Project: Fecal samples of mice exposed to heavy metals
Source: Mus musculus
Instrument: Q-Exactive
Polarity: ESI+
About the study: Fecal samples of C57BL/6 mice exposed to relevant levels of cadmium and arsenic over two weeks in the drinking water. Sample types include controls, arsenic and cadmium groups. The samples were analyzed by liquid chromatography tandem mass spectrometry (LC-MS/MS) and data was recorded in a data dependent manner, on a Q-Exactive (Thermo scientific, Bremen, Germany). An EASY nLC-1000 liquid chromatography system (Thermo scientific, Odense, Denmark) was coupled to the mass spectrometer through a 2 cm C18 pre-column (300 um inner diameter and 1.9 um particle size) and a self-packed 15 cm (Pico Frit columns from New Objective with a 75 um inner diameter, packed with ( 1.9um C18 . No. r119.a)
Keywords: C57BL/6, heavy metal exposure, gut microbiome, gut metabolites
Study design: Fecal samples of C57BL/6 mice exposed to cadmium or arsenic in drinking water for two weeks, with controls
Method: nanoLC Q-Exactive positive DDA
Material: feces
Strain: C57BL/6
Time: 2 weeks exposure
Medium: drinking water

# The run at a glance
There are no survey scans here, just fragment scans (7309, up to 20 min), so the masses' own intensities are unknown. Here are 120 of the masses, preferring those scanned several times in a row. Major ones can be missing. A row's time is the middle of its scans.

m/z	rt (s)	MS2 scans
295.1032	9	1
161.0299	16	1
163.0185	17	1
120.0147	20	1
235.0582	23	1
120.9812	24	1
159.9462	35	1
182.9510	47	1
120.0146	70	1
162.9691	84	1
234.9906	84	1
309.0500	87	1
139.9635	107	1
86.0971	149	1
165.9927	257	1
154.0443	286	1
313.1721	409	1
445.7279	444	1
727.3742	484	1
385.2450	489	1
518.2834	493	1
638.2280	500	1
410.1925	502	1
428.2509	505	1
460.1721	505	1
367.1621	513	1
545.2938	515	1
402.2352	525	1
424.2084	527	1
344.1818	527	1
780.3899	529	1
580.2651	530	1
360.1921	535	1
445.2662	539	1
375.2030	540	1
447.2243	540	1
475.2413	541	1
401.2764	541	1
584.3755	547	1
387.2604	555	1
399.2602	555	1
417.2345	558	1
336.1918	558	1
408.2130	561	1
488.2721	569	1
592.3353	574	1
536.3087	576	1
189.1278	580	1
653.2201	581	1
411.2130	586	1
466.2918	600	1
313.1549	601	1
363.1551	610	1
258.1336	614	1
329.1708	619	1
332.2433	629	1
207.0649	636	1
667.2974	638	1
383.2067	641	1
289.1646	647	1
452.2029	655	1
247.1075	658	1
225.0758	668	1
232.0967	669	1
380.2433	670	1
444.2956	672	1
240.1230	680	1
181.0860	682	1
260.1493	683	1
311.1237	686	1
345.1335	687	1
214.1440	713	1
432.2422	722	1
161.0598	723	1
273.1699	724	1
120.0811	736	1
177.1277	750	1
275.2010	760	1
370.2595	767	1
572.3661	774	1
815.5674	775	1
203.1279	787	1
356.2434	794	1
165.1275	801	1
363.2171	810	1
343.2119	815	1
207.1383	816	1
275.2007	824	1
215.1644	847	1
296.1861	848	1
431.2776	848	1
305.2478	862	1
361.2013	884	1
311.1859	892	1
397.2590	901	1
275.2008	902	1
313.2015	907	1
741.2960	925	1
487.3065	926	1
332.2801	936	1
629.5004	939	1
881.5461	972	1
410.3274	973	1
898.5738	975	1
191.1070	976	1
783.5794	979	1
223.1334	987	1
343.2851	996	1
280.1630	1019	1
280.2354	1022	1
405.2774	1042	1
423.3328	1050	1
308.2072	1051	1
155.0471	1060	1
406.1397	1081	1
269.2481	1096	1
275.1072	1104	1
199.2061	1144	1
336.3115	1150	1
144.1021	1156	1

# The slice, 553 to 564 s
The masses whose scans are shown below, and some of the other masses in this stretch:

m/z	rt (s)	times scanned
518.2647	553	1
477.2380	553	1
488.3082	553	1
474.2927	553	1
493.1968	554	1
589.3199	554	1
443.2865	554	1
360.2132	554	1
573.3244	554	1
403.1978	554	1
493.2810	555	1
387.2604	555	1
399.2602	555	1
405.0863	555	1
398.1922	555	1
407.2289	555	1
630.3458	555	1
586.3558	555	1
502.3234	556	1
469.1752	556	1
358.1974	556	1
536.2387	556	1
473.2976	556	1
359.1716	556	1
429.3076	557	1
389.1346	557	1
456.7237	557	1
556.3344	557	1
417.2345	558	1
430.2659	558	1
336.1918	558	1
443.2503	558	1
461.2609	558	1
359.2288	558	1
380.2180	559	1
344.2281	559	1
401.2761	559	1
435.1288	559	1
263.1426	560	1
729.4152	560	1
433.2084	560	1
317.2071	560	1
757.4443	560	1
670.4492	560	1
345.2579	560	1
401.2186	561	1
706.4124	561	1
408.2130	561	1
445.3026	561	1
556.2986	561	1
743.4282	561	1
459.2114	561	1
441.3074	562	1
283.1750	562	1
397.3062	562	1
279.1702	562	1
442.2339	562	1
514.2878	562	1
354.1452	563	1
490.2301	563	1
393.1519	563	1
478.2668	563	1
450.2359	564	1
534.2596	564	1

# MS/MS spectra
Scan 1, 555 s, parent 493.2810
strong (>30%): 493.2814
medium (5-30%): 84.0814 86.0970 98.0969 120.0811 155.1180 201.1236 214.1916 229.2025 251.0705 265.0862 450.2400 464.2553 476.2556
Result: Tentative composition C28H37N4O4+.
Ranked candidates for C28H36N4O4 [M+H]+: 21% O=C1C2c3cc(ccc3OC2c2ccc(O)cc2)C2CC(O)=NCCCN1CCCCNCCCN2; 79% something else
Annotated peaks: 493.2814 = precursor; 476.2556 = C28H34N3O4+ loss of NH3; 464.2553 = C27H34N3O4+ loss of CH3N; 450.2400 = C26H32N3O4+ loss of C2H5N; 251.0705 = C16H11O3+; 229.2025 = C11H25N4O+; 214.1916 = C11H24N3O+; 201.1236 = C9H17N2O3+; 155.1180 = C8H15N2O+; 120.0811 = C8H10N+; 98.0969 = C6H12N+; 86.0970 = C5H12N+; 84.0814 = C5H10N+

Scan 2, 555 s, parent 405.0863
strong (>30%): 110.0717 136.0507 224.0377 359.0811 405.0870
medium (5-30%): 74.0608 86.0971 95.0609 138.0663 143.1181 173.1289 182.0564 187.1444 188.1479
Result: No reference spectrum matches. Ranked ion formulas (unconfirmed): C17H17N4O6S+, score 0.35. Precursor loses CH2O2 to 359.0811. Fragments with one fitting formula: 138.0663 C6H8N3O+, 110.0717 C5H8N3+, 95.0609 C5H7N2+, 86.0971 C5H12N+, 74.0608 C3H8NO+.

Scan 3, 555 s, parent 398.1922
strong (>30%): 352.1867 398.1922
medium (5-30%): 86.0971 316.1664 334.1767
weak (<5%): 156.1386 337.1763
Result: Tentative composition C18H28N3O7+.
Annotated peaks: 398.1922 = precursor; 352.1867 = C17H26N3O5+ loss of CH2O2; 337.1763 = C17H25N2O5+ loss of CH3NO2; 334.1767 = C17H24N3O4+ loss of CH2O2 + H2O; 316.1664 = C17H22N3O3+; 156.1386 = C9H18NO+; 86.0971 = C5H12N+

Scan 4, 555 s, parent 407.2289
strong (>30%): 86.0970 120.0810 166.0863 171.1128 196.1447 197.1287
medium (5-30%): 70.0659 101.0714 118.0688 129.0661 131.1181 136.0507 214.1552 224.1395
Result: Tentatively Gln-Ile-Phe, CCC(C)C(NC(=O)C(N)CCC(N)=O)C(=O)NC(Cc1ccccc1)C(=O)O or a related isomer (C20H30N4O5, [M+H]+). Likely class: Polypeptides.
Ranked candidates for C20H30N4O5 [M+H]+: 22% Gln-Ile-Phe, CCC(C)C(NC(=O)C(N)CCC(N)=O)C(=O)NC(Cc1ccccc1)C(=O)O; 8% Gln-Leu-Phe, CC(C)CC(NC(=O)C(N)CCC(N)=O)C(=O)NC(Cc1ccccc1)C(=O)O; 70% something else
Annotated peaks: 224.1395 = C11H18N3O2+; 214.1552 = C10H20N3O2+; 197.1287 = C10H17N2O2+; 196.1447 = C10H18N3O+; 171.1128 = C8H15N2O2+; 166.0863 = C9H12NO2+; 136.0507 = C6H6N3O+; 131.1181 = C6H15N2O+; 129.0661 = C5H9N2O2+; 120.0810 = C8H10N+; 101.0714 = C4H9N2O+; 86.0970 = C5H12N+; 70.0659 = C4H8N+

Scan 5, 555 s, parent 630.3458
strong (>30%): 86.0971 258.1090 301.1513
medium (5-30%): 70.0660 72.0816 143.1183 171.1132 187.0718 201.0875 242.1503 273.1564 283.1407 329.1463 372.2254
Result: Ion C27H48N7O10+, likely [M+H]+ of C27H47N7O10; structure open. Likely class: Carboxylic acids and derivatives. A better scan would help confirm this.
Annotated peaks: 273.1564 = C11H21N4O4+; 258.1090 = C10H16N3O5+; 242.1503 = C11H20N3O3+; 201.0875 = C8H13N2O4+; 187.0718 = C7H11N2O4+; 171.1132 = C8H15N2O2+; 143.1183 = C7H15N2O+; 86.0971 = C5H12N+; 72.0816 = C4H10N+; 70.0660 = C4H8N+

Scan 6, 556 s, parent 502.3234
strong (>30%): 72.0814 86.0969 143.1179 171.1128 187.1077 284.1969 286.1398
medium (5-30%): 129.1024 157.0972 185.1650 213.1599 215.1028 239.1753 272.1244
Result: Ion C23H44N5O7+, likely [M+H]+ of C23H43N5O7; structure open.
Annotated peaks: 286.1398 = C12H20N3O5+; 284.1969 = C14H26N3O3+; 272.1244 = C11H18N3O5+; 215.1028 = C9H15N2O4+; 213.1599 = C11H21N2O2+; 187.1077 = C8H15N2O3+; 185.1650 = C10H21N2O+; 171.1128 = C8H15N2O2+; 157.0972 = C7H13N2O2+; 143.1179 = C7H15N2O+; 129.1024 = C6H13N2O+; 86.0969 = C5H12N+; 72.0814 = C4H10N+

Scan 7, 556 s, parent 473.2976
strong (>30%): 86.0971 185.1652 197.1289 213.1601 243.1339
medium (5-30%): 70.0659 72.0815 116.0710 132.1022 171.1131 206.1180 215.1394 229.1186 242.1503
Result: Ion C22H41N4O7+, likely [M+H]+ of C22H40N4O7; structure open.
Annotated peaks: 243.1339 = C11H19N2O4+; 242.1503 = C11H20N3O3+; 229.1186 = C10H17N2O4+; 215.1394 = C10H19N2O3+; 213.1601 = C11H21N2O2+; 206.1180 = C12H16NO2+; 197.1289 = C10H17N2O2+; 185.1652 = C10H21N2O+; 171.1131 = C8H15N2O2+; 132.1022 = C6H14NO2+; 116.0710 = C5H10NO2+; 86.0971 = C5H12N+; 72.0815 = C4H10N+; 70.0659 = C4H8N+

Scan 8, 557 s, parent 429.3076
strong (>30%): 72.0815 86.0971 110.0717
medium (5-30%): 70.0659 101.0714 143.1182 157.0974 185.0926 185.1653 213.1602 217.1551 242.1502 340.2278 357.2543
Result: Tentative composition C21H41N4O5+. This spectrum alone may not be enough to confirm it.
Annotated peaks: 242.1502 = C11H20N3O3+; 217.1551 = C10H21N2O3+; 213.1602 = C11H21N2O2+; 185.1653 = C10H21N2O+; 185.0926 = C8H13N2O3+; 157.0974 = C7H13N2O2+; 143.1182 = C7H15N2O+; 110.0717 = C5H8N3+; 101.0714 = C4H9N2O+; 86.0971 = C5H12N+; 72.0815 = C4H10N+; 70.0659 = C4H8N+

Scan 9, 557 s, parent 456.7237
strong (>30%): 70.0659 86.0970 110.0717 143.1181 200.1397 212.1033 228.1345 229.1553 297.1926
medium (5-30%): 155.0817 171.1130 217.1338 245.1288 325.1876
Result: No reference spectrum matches. No formula scored well. Fragments with one fitting formula: 110.0717 C5H8N3+, 86.0970 C5H12N+, 70.0659 C4H8N+.

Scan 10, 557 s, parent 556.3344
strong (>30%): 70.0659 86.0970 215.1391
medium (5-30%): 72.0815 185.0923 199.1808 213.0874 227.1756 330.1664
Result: Tentative composition C26H46N5O8+.
Annotated peaks: 330.1664 = C14H24N3O6+; 227.1756 = C12H23N2O2+; 215.1391 = C10H19N2O3+; 213.0874 = C9H13N2O4+; 199.1808 = C11H23N2O+; 185.0923 = C8H13N2O3+; 86.0970 = C5H12N+; 72.0815 = C4H10N+; 70.0659 = C4H8N+

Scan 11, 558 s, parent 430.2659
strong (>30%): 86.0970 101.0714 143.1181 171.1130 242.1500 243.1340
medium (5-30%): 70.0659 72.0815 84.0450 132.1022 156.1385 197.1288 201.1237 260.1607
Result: Ion C19H36N5O6+, likely [M+H]+ of C19H35N5O6; structure open.
Annotated peaks: 260.1607 = C11H22N3O4+; 242.1500 = C11H20N3O3+; 201.1237 = C9H17N2O3+; 197.1288 = C10H17N2O2+; 171.1130 = C8H15N2O2+; 156.1385 = C9H18NO+; 143.1181 = C7H15N2O+; 132.1022 = C6H14NO2+; 101.0714 = C4H9N2O+; 86.0970 = C5H12N+; 84.0450 = C4H6NO+; 72.0815 = C4H10N+; 70.0659 = C4H8N+

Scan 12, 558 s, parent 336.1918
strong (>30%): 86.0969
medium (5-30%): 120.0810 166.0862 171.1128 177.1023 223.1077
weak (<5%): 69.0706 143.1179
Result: Tentatively Ile-Gly-Phe, CCC(C)C(N)C(=O)NCC(=O)NC(Cc1ccccc1)C(=O)O or a related isomer (C17H25N3O4, [M+H]+).
Annotated peaks: 223.1077 = C11H15N2O3+; 177.1023 = C10H13N2O+; 171.1128 = C8H15N2O2+; 166.0862 = C9H12NO2+; 143.1179 = C7H15N2O+; 120.0810 = C8H10N+; 86.0969 = C5H12N+; 69.0706 = C5H9+

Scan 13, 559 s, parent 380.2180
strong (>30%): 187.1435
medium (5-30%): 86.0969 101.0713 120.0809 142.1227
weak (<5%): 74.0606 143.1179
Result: Ion C19H30N3O5+, likely [M+H]+ of C19H29N3O5; structure open.

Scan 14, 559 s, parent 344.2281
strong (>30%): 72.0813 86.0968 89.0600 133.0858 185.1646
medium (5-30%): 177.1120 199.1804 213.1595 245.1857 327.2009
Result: Tentative composition C14H34NO8+.
Annotated peaks: 177.1120 = C8H17O4+; 133.0858 = C6H13O3+; 89.0600 = C4H9O2+

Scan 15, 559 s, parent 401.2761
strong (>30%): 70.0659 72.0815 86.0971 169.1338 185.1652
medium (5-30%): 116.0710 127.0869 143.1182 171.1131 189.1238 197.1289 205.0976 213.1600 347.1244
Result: Ion C19H37N4O5+, likely [M+H]+ of C19H36N4O5; structure open. Likely class: Polypeptides.
Annotated peaks: 213.1600 = C11H21N2O2+; 205.0976 = C11H13N2O2+; 197.1289 = C10H17N2O2+; 189.1238 = C8H17N2O3+; 185.1652 = C10H21N2O+; 171.1131 = C8H15N2O2+; 169.1338 = C9H17N2O+; 143.1182 = C7H15N2O+; 127.0869 = C6H11N2O+; 116.0710 = C5H10NO2+; 86.0971 = C5H12N+; 72.0815 = C4H10N+; 70.0659 = C4H8N+

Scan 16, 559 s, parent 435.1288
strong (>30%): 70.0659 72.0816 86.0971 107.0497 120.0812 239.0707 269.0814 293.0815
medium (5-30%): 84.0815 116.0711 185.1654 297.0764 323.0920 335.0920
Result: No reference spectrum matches. No formula scored well. Fragments with one fitting formula: 120.0812 C8H10N+, 116.0711 C5H10NO2+, 107.0497 C7H7O+, 86.0971 C5H12N+, 84.0815 C5H10N+, 72.0816 C4H10N+, 70.0659 C4H8N+.

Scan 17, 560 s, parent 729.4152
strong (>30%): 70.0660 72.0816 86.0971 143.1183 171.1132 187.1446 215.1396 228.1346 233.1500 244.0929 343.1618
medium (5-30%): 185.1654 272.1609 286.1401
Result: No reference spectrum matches. No formula scored well. Fragments with one fitting formula: 86.0971 C5H12N+, 72.0816 C4H10N+, 70.0660 C4H8N+.

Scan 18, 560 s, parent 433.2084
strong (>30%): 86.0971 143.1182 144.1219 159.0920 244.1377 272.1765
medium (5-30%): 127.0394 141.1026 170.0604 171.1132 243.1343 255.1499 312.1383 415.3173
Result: Tentative composition C21H29N4O6+.
Ranked candidates for C21H28N4O6 [M+H]+: 20% CCC(C)C(NC(=O)C(N)Cc1c[nH]c2ccccc12)C(=O)NC(CC(=O)O)C(=O)O; 8% CC(C)CC(N)C(=O)NC(Cc1c[nH]c2ccccc12)C(=O)NC(CC(=O)O)C(=O)O; 7% CCC(C)C(NC(=O)C(N)CC(=O)O)C(=O)NC(Cc1c[nH]c2ccccc12)C(=O)O; 6% CCC(C)C(N)C(=O)NC(Cc1c[nH]c2ccccc12)C(=O)NC(CC(=O)O)C(=O)O; 4% CC(C)CC(NC(=O)C(N)Cc1c[nH]c2ccccc12)C(=O)NC(CC(=O)O)C(=O)O; 55% something else
Annotated peaks: 272.1765 = C16H22N3O+; 255.1499 = C16H19N2O+; 243.1343 = C11H19N2O4+; 171.1132 = C8H15N2O2+; 170.0604 = C11H8NO+; 159.0920 = C10H11N2+; 143.1182 = C7H15N2O+; 141.1026 = C7H13N2O+; 127.0394 = C6H7O3+; 86.0971 = C5H12N+

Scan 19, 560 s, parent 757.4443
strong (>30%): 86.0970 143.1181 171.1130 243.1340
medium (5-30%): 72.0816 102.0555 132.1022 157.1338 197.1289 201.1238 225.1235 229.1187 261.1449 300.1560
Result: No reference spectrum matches. No formula scored well. Fragments with one fitting formula: 102.0555 C4H8NO2+, 86.0970 C5H12N+, 72.0816 C4H10N+.

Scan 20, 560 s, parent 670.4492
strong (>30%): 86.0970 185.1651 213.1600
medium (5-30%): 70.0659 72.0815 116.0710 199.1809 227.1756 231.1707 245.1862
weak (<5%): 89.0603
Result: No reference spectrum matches. No formula scored well. Fragments with one fitting formula: 116.0710 C5H10NO2+, 86.0970 C5H12N+, 72.0815 C4H10N+, 70.0659 C4H8N+.

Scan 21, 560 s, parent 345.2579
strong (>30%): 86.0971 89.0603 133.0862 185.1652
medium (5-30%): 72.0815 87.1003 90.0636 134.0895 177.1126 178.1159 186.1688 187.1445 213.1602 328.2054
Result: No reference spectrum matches. No formula scored well. Fragments with one fitting formula: 89.0603 C4H9O2+, 86.0971 C5H12N+, 72.0815 C4H10N+.

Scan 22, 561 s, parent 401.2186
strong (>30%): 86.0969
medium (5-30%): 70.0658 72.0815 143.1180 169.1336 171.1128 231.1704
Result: Tentatively CC(C)C(NC(=O)C1CCCN1)C(=O)NC(Cc1c[nH]c2ccccc12)C(=O)O or a related isomer (C21H28N4O4, [M+H]+).
Annotated peaks: 231.1704 = C11H23N2O3+; 171.1128 = C8H15N2O2+; 169.1336 = C9H17N2O+; 143.1180 = C7H15N2O+; 86.0969 = C5H12N+; 72.0815 = C4H10N+; 70.0658 = C4H8N+

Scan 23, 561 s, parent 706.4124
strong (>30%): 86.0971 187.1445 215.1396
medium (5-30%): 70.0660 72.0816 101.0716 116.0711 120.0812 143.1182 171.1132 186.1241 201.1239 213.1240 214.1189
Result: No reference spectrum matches. No formula scored well. Fragments with one fitting formula: 120.0812 C8H10N+, 116.0711 C5H10NO2+, 101.0716 C4H9N2O+, 86.0971 C5H12N+, 72.0816 C4H10N+, 70.0660 C4H8N+.

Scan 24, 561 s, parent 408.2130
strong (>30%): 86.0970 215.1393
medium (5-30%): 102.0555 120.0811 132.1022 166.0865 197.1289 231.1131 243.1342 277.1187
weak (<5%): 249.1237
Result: Tentatively Ile-Glu-Phe, CCC(C)C(N)C(=O)NC(CCC(=O)O)C(=O)NC(Cc1ccccc1)C(=O)O or a related isomer (C20H29N3O6, [M+H]+).
Ranked candidates for C20H29N3O6 [M+H]+: 29% Ile-Glu-Phe, CCC(C)C(N)C(=O)NC(CCC(=O)O)C(=O)NC(Cc1ccccc1)C(=O)O; 9% Leu-Glu-Phe, CC(C)CC(N)C(=O)NC(CCC(=O)O)C(=O)NC(Cc1ccccc1)C(=O)O; 4% Glu-Ile-Phe, CCC(C)C(NC(=O)C(N)CCC(=O)O)C(=O)NC(Cc1ccccc1)C(=O)O; 58% something else
Annotated peaks: 277.1187 = C14H17N2O4+; 249.1237 = C13H17N2O3+; 243.1342 = C11H19N2O4+; 231.1131 = C13H15N2O2+; 215.1393 = C10H19N2O3+; 197.1289 = C10H17N2O2+; 166.0865 = C9H12NO2+; 132.1022 = C6H14NO2+; 120.0811 = C8H10N+; 102.0555 = C4H8NO2+; 86.0970 = C5H12N+

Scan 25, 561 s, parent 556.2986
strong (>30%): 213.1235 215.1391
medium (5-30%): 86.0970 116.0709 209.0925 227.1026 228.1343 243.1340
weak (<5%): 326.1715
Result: Ion C25H42N5O9+, likely [M+H]+ of C25H41N5O9; structure open.
Annotated peaks: 326.1715 = C15H24N3O5+; 228.1343 = C10H18N3O3+; 213.1235 = C10H17N2O3+; 209.0925 = C10H13N2O3+; 116.0709 = C5H10NO2+; 86.0970 = C5H12N+

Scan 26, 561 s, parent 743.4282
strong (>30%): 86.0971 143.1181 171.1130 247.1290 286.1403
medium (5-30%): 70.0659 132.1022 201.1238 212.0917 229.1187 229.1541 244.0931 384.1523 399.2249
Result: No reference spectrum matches. No formula scored well. Fragments with one fitting formula: 86.0971 C5H12N+, 70.0659 C4H8N+.

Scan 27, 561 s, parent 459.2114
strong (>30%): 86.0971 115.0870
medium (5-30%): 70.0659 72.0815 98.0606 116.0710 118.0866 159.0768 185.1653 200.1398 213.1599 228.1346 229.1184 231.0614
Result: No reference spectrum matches. No formula scored well. Fragments with one fitting formula: 159.0768 C6H11N2O3+, 118.0866 C5H12NO2+, 116.0710 C5H10NO2+, 115.0870 C5H11N2O+, 98.0606 C5H8NO+, 86.0971 C5H12N+, 72.0815 C4H10N+, 70.0659 C4H8N+.

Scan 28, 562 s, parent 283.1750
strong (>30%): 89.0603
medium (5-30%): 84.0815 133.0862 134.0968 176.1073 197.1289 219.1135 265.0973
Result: Tentatively Hexaethylene glycol, OCCOCCOCCOCCOCCOCCO (C12H26O7, [M+H]+). A better scan would help confirm this.
Ranked candidates for C12H26O7 [M+H]+: 53% Hexaethylene glycol, OCCOCCOCCOCCOCCOCCO; 47% something else
Annotated peaks: 133.0862 = C6H13O3+; 89.0603 = C4H9O2+

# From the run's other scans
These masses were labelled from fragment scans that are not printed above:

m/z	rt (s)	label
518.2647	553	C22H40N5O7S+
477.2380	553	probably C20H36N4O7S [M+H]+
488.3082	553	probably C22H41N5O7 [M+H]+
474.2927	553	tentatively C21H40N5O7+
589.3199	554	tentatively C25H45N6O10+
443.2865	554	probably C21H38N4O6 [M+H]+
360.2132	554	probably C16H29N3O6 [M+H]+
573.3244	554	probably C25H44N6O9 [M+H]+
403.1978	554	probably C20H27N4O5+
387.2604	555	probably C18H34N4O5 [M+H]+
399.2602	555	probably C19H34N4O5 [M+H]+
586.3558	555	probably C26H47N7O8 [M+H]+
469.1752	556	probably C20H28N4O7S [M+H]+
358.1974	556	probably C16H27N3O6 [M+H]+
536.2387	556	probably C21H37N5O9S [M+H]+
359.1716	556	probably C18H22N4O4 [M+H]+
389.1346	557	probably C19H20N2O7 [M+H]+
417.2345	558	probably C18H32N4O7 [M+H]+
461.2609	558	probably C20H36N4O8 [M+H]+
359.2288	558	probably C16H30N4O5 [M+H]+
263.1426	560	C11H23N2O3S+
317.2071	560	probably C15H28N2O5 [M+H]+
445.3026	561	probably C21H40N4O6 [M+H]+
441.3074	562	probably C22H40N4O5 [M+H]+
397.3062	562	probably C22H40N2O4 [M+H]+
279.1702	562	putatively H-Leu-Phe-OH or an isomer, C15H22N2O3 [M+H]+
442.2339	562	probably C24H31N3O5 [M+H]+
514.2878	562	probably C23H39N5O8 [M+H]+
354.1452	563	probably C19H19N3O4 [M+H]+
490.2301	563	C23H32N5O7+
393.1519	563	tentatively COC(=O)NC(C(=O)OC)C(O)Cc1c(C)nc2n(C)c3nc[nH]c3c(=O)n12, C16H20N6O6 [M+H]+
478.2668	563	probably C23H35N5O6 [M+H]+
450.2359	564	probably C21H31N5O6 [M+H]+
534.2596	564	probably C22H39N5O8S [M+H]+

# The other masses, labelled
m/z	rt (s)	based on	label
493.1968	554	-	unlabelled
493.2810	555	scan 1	tentatively C28H37N4O4+
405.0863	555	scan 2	unlabelled
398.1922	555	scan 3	tentatively C18H28N3O7+
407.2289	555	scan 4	tentatively Gln-Ile-Phe or an isomer, C20H30N4O5 [M+H]+
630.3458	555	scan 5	probably C27H47N7O10 [M+H]+
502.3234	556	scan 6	probably C23H43N5O7 [M+H]+
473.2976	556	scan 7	probably C22H40N4O7 [M+H]+
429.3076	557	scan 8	tentatively C21H41N4O5+
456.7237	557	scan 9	unlabelled
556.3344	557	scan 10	tentatively C26H46N5O8+
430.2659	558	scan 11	probably C19H35N5O6 [M+H]+
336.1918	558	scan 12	tentatively Ile-Gly-Phe or an isomer, C17H25N3O4 [M+H]+
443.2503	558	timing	probably [M+H-H2O]+ of the molecule that gives 461.2609 (C20H36N4O8)
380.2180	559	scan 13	probably C19H29N3O5 [M+H]+
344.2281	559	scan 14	tentatively C14H34NO8+
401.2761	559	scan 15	probably C19H36N4O5 [M+H]+
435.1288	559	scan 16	unlabelled
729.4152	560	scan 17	unlabelled
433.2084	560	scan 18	tentatively C21H29N4O6+
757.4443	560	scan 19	unlabelled
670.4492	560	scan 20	unlabelled
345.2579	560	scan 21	unlabelled
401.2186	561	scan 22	tentatively CC(C)C(NC(=O)C1CCCN1)C(=O)NC(Cc1c[nH]c2ccccc12)C(=O)O or an isomer, C21H28N4O4 [M+H]+
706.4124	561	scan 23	unlabelled
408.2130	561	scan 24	tentatively Ile-Glu-Phe or an isomer, C20H29N3O6 [M+H]+
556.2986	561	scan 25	probably C25H41N5O9 [M+H]+
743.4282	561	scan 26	unlabelled
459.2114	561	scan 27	unlabelled
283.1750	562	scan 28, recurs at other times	tentatively Hexaethylene glycol, C12H26O7 [M+H]+, usually a lab contaminant (perhaps background, or a peak's tail)

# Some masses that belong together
- At 558 s, 2 masses probably come from one molecule, C20H36N4O8: 461.2609 [M+H]+ and 443.2503 [M+H-H2O]+.